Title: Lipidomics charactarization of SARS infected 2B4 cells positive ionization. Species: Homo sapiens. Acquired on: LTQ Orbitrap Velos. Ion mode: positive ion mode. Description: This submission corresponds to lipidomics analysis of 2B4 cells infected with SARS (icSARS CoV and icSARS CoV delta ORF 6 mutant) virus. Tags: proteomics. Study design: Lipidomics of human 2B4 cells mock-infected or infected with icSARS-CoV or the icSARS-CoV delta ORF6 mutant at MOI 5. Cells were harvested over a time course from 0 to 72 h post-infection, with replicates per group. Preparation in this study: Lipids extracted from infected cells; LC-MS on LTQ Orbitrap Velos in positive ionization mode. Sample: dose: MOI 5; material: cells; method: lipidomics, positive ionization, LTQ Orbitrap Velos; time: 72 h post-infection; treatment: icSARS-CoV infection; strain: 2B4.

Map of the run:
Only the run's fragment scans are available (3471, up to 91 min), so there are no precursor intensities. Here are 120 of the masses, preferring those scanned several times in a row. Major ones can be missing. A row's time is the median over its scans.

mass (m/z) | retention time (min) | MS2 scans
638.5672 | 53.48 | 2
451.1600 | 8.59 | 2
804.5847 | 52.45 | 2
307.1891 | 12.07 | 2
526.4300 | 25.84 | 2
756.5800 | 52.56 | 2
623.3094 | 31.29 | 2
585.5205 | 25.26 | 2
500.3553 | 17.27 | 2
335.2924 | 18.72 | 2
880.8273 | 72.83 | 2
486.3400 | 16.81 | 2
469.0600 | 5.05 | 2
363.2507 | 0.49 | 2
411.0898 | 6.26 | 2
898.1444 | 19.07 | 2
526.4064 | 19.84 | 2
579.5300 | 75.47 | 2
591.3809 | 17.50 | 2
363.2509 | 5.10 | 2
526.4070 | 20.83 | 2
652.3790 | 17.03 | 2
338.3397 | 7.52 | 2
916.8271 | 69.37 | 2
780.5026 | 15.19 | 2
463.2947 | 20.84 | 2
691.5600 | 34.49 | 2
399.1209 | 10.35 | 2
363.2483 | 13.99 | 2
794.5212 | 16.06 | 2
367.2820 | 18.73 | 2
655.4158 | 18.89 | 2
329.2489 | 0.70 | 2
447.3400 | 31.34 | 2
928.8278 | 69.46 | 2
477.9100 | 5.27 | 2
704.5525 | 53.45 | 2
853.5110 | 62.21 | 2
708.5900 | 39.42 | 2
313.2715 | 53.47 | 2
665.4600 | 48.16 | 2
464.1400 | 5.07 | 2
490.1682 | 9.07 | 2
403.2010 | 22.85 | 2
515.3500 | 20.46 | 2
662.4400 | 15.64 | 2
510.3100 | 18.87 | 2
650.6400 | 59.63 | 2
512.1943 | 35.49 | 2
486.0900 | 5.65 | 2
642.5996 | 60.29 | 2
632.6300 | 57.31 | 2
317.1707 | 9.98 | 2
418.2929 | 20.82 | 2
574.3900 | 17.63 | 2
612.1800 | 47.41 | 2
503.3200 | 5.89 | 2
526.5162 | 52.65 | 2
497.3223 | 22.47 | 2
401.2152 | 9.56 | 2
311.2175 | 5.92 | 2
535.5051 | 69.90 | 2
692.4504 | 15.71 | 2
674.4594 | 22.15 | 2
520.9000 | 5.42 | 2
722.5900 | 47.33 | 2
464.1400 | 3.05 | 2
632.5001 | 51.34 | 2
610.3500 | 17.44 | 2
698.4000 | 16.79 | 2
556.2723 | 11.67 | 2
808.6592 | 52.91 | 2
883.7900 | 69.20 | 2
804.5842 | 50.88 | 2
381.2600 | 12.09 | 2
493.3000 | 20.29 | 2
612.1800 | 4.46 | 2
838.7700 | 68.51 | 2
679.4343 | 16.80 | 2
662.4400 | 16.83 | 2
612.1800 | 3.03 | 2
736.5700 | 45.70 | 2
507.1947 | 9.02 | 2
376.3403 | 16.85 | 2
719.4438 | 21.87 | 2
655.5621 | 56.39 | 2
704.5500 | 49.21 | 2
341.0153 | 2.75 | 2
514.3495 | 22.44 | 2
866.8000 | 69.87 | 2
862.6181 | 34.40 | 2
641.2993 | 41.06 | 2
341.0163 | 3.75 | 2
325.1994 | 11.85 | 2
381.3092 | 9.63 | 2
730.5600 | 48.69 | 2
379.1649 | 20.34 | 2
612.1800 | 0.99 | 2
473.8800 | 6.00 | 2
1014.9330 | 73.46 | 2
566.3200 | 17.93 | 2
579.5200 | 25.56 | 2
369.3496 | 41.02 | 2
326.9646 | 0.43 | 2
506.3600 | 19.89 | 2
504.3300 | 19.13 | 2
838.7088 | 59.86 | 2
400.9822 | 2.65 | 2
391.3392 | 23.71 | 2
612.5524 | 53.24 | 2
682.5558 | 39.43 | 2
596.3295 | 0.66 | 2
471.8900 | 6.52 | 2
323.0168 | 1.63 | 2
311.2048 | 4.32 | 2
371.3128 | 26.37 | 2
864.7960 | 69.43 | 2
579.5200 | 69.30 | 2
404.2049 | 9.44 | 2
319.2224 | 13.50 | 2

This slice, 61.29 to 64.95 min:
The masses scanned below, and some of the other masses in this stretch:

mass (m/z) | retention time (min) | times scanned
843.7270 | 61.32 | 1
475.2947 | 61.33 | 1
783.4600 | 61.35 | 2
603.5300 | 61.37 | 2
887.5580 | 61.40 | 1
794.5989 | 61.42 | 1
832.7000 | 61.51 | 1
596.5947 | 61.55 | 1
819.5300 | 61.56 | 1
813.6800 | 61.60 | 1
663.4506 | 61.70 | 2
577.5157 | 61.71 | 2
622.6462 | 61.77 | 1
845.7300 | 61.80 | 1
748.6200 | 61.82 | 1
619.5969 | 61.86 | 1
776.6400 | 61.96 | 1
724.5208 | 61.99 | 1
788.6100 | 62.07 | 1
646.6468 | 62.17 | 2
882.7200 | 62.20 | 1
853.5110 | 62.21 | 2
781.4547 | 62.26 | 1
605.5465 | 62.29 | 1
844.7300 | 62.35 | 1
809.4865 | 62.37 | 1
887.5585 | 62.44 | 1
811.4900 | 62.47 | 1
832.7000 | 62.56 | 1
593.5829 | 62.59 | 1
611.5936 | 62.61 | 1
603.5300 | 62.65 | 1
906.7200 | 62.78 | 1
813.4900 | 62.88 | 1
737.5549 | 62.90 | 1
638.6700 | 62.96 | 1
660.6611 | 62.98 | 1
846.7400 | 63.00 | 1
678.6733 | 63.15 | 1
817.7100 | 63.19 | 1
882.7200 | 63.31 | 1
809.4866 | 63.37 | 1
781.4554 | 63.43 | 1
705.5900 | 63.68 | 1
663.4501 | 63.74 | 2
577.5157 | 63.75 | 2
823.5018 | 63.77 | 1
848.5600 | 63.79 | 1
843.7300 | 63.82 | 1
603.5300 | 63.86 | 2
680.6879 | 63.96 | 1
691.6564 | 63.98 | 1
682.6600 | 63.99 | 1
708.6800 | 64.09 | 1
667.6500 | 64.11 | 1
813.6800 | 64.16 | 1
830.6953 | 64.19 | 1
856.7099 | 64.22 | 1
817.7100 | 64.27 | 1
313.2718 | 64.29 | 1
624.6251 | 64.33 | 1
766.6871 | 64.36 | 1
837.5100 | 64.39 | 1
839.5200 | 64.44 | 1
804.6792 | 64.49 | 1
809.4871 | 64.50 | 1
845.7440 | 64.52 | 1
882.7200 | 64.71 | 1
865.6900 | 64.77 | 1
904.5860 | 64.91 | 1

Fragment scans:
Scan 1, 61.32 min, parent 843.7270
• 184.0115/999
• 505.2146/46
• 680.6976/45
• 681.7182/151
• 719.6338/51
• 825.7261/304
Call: A weak lead: SM 44:1;O2, C49H99N2O6P, [M+H]+. A better scan would help confirm this.
Fragment ions:
- 681.7182: C44H93N2O2+

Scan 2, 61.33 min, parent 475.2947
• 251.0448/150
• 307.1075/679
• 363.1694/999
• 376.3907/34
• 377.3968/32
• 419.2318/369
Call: Likely formula C28H43O4P ([M+H]+, ion C28H44O4P+). Class: Organic phosphoric acids and derivatives.
Ranked candidates for C28H43O4P [M+H]+:
- bis(2,4-ditert-butylphenyl) hydrogen phosphate, CC(C)(C)c1ccc(OP(=O)(O)Oc2ccc(C(C)(C)C)cc2C(C)(C)C)c(C(C)(C)C)c1 0.36
- other 0.64
Fragment ions:
- 251.0448: C12H12O4P+
- 307.1075: C16H20O4P+
- 363.1694: C20H28O4P+
- 419.2318: C24H36O4P+ (loss of C4H8)

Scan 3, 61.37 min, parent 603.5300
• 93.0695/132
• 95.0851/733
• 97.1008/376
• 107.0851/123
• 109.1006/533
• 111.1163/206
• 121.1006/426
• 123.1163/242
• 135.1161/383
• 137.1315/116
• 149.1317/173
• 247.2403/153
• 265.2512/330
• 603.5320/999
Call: Likely formula C39H72O5 ([M+H-H2O]+, ion C39H71O4+). Class: Glycerolipids.
Fragment ions:
- 93.0695: C7H9+
- 95.0851: C7H11+
- 97.1008: C7H13+
- 107.0851: C8H11+
- 109.1006: C8H13+
- 111.1163: C8H15+
- 121.1006: C9H13+
- 123.1163: C9H15+
- 135.1161: C10H15+
- 137.1315: C10H17+
- 149.1317: C11H17+
- 247.2403: C18H31+
- 265.2512: C18H33O+
- 603.5320: C39H71O4+ precursor

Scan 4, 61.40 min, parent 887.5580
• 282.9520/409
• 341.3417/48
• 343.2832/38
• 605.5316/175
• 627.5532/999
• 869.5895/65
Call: A weak lead: PI 38:4, C47H83O13P, [M+H]+. A better scan would help confirm this.
Fragment ions:
- 605.5316: C35H73O7+
- 627.5532: C38H75O6+

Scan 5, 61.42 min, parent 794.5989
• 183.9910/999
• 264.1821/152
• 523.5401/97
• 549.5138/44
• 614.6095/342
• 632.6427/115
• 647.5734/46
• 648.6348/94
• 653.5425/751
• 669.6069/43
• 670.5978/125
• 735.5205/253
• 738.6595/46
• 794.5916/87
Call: Tentative composition C46H85NO7P+. A better scan would help confirm this.
Fragment ions:
- 183.9910: C7H5O4P+•
- 523.5401: C35H71O2+
- 653.5425: C36H78O7P+

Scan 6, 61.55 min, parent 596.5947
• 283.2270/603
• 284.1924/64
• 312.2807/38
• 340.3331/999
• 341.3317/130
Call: Tentative composition C38H78NO3+.

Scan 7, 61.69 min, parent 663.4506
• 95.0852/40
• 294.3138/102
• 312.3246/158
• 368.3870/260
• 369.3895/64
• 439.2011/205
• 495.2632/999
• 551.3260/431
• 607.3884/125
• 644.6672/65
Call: C42H63O4P, [M+H]+: Tris(2,4-di-tert-butylphenyl)phosphate or an isomer (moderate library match). CC(C)(C)c1ccc(OP(=O)(Oc2ccc(C(C)(C)C)cc2C(C)(C)C)Oc2ccc(C(C)(C)C)cc2C(C)(C)C)c(C(C)(C)C)c1. (Organic phosphoric acids and derivatives).
Fragment ions:
- 439.2011: C26H32O4P+
- 495.2632: C30H40O4P+
- 551.3260: C34H48O4P+
- 607.3884: C38H56O4P+ (loss of C4H8)

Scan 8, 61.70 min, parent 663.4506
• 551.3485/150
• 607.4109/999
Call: Ion formula C42H64O4P+; adduct and structure open. A better scan would help confirm this.

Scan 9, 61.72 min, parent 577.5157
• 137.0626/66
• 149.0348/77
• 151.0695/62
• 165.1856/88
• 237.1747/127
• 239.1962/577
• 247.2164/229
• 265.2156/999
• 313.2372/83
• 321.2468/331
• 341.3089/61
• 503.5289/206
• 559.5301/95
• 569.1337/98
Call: Tentative composition C37H69O4+. A better scan would help confirm this.

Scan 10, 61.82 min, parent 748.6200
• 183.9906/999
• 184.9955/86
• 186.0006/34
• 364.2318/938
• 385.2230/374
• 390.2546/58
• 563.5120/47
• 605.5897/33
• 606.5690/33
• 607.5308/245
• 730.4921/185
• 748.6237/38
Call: Candidate ion formulas, none certain: C42H87NO7P+, score 0.10.

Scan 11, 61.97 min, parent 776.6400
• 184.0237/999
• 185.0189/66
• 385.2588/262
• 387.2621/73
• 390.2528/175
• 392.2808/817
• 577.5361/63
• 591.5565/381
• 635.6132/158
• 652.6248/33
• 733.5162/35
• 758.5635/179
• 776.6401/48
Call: Tentative composition C44H89NO7P+. The selected precursor is its M+2 isotope peak.

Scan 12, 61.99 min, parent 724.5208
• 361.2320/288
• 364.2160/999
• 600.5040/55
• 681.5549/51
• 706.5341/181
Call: Candidate ion formulas, none certain: C39H76NNaO7P+, score 0.27.

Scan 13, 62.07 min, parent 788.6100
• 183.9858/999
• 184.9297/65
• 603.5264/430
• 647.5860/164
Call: Tentative composition C44H87NO8P+. Some main peaks are unassigned, so the spectrum may be mixed.

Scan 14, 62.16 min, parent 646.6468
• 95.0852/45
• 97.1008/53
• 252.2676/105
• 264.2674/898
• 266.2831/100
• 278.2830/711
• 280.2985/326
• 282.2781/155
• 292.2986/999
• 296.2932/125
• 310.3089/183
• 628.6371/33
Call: Cer 43:1;O2, C43H85NO3, [M+H-H2O]+; ceramide by its class-specific fragments.
Fragment ions:
- 95.0852: C7H11+
- 97.1008: C7H13+
- 252.2676: C17H34N+
- 264.2674: C18H34N+
- 266.2831: C18H36N+
- 278.2830: C19H36N+
- 280.2985: C19H38N+
- 282.2781: C18H36NO+
- 292.2986: C20H38N+
- 296.2932: C19H38NO+
- 310.3089: C20H40NO+

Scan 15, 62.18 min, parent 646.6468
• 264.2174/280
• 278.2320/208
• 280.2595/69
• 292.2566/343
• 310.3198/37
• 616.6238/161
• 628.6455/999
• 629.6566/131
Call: Tentative composition C43H84NO2+. A better scan would help confirm this. Some main peaks are unassigned, so the spectrum may be mixed.

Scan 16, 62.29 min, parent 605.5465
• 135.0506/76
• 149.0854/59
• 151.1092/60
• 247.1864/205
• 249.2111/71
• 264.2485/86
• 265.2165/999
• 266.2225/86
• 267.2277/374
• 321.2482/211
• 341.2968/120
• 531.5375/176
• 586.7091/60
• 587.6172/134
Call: Ion formula C39H73O4+; adduct and structure open. A better scan would help confirm this.

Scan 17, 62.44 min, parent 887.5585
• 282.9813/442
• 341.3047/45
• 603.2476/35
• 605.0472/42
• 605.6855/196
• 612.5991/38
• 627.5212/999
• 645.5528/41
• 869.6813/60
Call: Probably PI 38:4, C47H83O13P, as [M+H]+.
Fragment ions:
- 341.3047: C21H41O3+
- 645.5528: C38H78O5P+

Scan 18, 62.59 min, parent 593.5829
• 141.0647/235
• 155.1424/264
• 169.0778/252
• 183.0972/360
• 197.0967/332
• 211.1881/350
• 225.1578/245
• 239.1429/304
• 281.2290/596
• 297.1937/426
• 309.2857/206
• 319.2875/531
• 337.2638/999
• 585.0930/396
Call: Low-mass fragments fit 155.1424 C10H19O+, 141.0647 C6H9N2O2+.

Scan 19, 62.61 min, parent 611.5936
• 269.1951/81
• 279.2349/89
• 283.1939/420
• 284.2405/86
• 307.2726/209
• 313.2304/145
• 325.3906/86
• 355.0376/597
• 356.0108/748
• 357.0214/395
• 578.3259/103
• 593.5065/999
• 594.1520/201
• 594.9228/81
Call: Tentative composition C39H79O4+. A better scan would help confirm this. Some main peaks are unassigned, so the spectrum may be mixed.

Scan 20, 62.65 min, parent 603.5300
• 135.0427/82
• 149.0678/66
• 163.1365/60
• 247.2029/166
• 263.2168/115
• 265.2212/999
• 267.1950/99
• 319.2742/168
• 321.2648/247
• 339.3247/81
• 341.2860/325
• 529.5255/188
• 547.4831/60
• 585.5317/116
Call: Tentative composition C39H71O4+.

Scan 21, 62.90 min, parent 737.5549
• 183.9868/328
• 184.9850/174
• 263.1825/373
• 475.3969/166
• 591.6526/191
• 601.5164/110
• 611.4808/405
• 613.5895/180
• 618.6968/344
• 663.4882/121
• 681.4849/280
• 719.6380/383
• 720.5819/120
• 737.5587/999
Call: Tentative composition C42H78N2O6P+. A better scan would help confirm this.

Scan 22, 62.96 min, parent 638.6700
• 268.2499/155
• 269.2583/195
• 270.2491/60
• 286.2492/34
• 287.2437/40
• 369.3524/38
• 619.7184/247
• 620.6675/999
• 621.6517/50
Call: Reads as inorganic or metal-containing ion. A better scan would help confirm this.

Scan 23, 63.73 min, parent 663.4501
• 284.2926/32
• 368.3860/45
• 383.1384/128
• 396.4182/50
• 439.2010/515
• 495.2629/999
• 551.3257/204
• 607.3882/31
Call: Level 2: Tris(2,4-di-tert-butylphenyl)phosphate | C42H63O4P | [M+H]+ | c1c(C(C)(C)C)ccc(OP(=O)(Oc2ccc(C(C)(C)C)cc2C(C)(C)C)Oc2ccc(C(C)(C)C)cc2C(C)(C)C)c1C(C)(C)C. Compound class: Organic acids and derivatives > Organic phosphoric acids and derivatives.
Fragment ions:
- 383.1384: C22H24O4P+
- 439.2010: C26H32O4P+
- 495.2629: C30H40O4P+
- 551.3257: C34H48O4P+
- 607.3882: C38H56O4P+ (loss of C4H8)

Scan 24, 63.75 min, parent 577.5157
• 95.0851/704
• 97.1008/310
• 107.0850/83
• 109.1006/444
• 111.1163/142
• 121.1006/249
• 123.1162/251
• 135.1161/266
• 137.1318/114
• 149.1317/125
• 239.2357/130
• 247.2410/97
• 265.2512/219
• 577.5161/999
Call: Ion formula C37H69O4+; adduct and structure open. Class: Glycerolipids.
Fragment ions:
- 95.0851: C7H11+
- 97.1008: C7H13+
- 107.0850: C8H11+
- 109.1006: C8H13+
- 111.1163: C8H15+
- 121.1006: C9H13+
- 123.1162: C9H15+
- 135.1161: C10H15+
- 137.1318: C10H17+
- 149.1317: C11H17+
- 239.2357: C16H31O+
- 247.2410: C18H31+
- 265.2512: C18H33O+
- 577.5161: C37H69O4+ precursor

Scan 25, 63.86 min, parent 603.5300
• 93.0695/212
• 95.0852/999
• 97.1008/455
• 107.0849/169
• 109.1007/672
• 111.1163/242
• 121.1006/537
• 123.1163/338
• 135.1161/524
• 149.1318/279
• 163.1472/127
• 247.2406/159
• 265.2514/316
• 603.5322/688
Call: Likely formula C39H72O5 ([M+H-H2O]+, ion C39H71O4+). Class: Glycerolipids.
Fragment ions:
- 93.0695: C7H9+
- 95.0852: C7H11+
- 97.1008: C7H13+
- 107.0849: C8H11+
- 109.1007: C8H13+
- 111.1163: C8H15+
- 121.1006: C9H13+
- 123.1163: C9H15+
- 135.1161: C10H15+
- 149.1318: C11H17+
- 163.1472: C12H19+
- 247.2406: C18H31+
- 265.2514: C18H33O+
- 603.5322: C39H71O4+ precursor

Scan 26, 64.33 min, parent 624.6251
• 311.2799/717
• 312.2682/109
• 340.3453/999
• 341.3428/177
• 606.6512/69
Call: Tentative composition C40H82NO3+.

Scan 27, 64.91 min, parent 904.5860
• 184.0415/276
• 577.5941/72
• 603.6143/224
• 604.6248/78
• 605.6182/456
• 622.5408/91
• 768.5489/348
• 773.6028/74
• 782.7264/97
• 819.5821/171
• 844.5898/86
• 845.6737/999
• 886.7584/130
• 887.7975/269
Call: Tentative composition C47H87NO13P+.

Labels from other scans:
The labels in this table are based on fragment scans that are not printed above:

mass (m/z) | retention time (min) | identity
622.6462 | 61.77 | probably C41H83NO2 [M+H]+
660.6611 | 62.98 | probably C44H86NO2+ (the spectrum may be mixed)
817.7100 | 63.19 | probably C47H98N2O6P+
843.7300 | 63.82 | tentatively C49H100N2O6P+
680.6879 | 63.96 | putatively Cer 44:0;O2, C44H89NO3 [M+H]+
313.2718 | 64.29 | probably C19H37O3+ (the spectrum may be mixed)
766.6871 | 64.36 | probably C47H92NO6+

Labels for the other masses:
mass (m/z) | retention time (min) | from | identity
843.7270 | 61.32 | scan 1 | tentatively SM 44:1;O2, C49H99N2O6P [M+H]+
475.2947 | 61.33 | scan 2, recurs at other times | probably C28H43O4P [M+H]+ (perhaps background, or a peak's tail)
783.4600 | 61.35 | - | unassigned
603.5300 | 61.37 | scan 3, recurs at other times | probably C39H72O5 [M+H-H2O]+ (perhaps background, or a peak's tail)
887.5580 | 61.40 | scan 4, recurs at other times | tentatively PI 38:4, C47H83O13P [M+H]+ (perhaps background, or a peak's tail)
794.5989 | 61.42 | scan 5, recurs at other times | tentatively C46H85NO7P+ (perhaps background, or a peak's tail)
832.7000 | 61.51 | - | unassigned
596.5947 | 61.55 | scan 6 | tentatively C38H78NO3+
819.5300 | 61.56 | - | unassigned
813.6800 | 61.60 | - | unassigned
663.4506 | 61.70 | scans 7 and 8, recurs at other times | tentatively Tris(2,4-di-tert-butylphenyl)phosphate or an isomer, C42H63O4P [M+H]+, usually a lab contaminant (perhaps background, or a peak's tail)
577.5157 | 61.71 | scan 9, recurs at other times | tentatively C37H69O4+ (perhaps background, or a peak's tail)
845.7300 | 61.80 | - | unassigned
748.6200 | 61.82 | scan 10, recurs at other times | unassigned (perhaps background, or a peak's tail)
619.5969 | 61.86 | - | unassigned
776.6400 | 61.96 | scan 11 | perhaps an isotope peak of C44H89NO7P+
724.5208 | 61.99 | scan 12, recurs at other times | unassigned (perhaps background, or a peak's tail)
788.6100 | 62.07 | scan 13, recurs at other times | tentatively C44H87NO8P+ (the spectrum may be mixed) (perhaps background, or a peak's tail)
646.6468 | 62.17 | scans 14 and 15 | Cer 43:1;O2, C43H85NO3 [M+H-H2O]+
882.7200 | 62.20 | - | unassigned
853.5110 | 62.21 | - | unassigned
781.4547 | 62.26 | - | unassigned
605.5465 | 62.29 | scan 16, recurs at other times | probably C39H73O4+ (perhaps background, or a peak's tail)
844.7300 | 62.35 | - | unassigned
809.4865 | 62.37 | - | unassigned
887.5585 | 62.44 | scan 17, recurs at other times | likely PI 38:4, C47H83O13P [M+H]+ (perhaps background, or a peak's tail)
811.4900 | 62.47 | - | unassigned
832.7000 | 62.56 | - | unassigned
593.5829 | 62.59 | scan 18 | unassigned
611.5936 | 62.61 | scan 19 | tentatively C39H79O4+ (the spectrum may be mixed)
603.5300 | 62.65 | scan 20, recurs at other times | tentatively C39H71O4+ (perhaps background, or a peak's tail)
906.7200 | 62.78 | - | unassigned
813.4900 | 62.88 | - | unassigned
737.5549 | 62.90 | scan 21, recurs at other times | tentatively C42H78N2O6P+ (perhaps background, or a peak's tail)
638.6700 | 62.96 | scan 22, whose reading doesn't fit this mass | unassigned
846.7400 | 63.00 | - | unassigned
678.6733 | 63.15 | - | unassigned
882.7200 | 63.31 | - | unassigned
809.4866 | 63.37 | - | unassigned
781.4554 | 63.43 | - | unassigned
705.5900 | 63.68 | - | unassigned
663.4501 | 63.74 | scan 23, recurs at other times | putatively Tris(2,4-di-tert-butylphenyl)phosphate, C42H63O4P [M+H]+, usually a lab contaminant (perhaps background, or a peak's tail)
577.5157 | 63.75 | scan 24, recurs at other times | C37H69O4+ (perhaps background, or a peak's tail)
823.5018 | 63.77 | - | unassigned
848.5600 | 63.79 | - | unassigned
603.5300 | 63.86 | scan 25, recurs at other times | probably C39H72O5 [M+H-H2O]+ (perhaps background, or a peak's tail)
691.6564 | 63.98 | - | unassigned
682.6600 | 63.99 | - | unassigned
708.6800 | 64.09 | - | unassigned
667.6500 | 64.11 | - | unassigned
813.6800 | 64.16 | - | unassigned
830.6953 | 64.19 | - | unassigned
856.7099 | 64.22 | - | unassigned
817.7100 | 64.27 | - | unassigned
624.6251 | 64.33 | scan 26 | tentatively C40H82NO3+
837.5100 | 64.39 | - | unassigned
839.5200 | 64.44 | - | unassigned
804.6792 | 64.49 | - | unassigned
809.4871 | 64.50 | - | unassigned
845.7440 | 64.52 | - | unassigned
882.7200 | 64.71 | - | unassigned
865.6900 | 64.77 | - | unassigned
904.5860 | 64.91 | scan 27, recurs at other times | tentatively C47H87NO13P+ (perhaps background, or a peak's tail)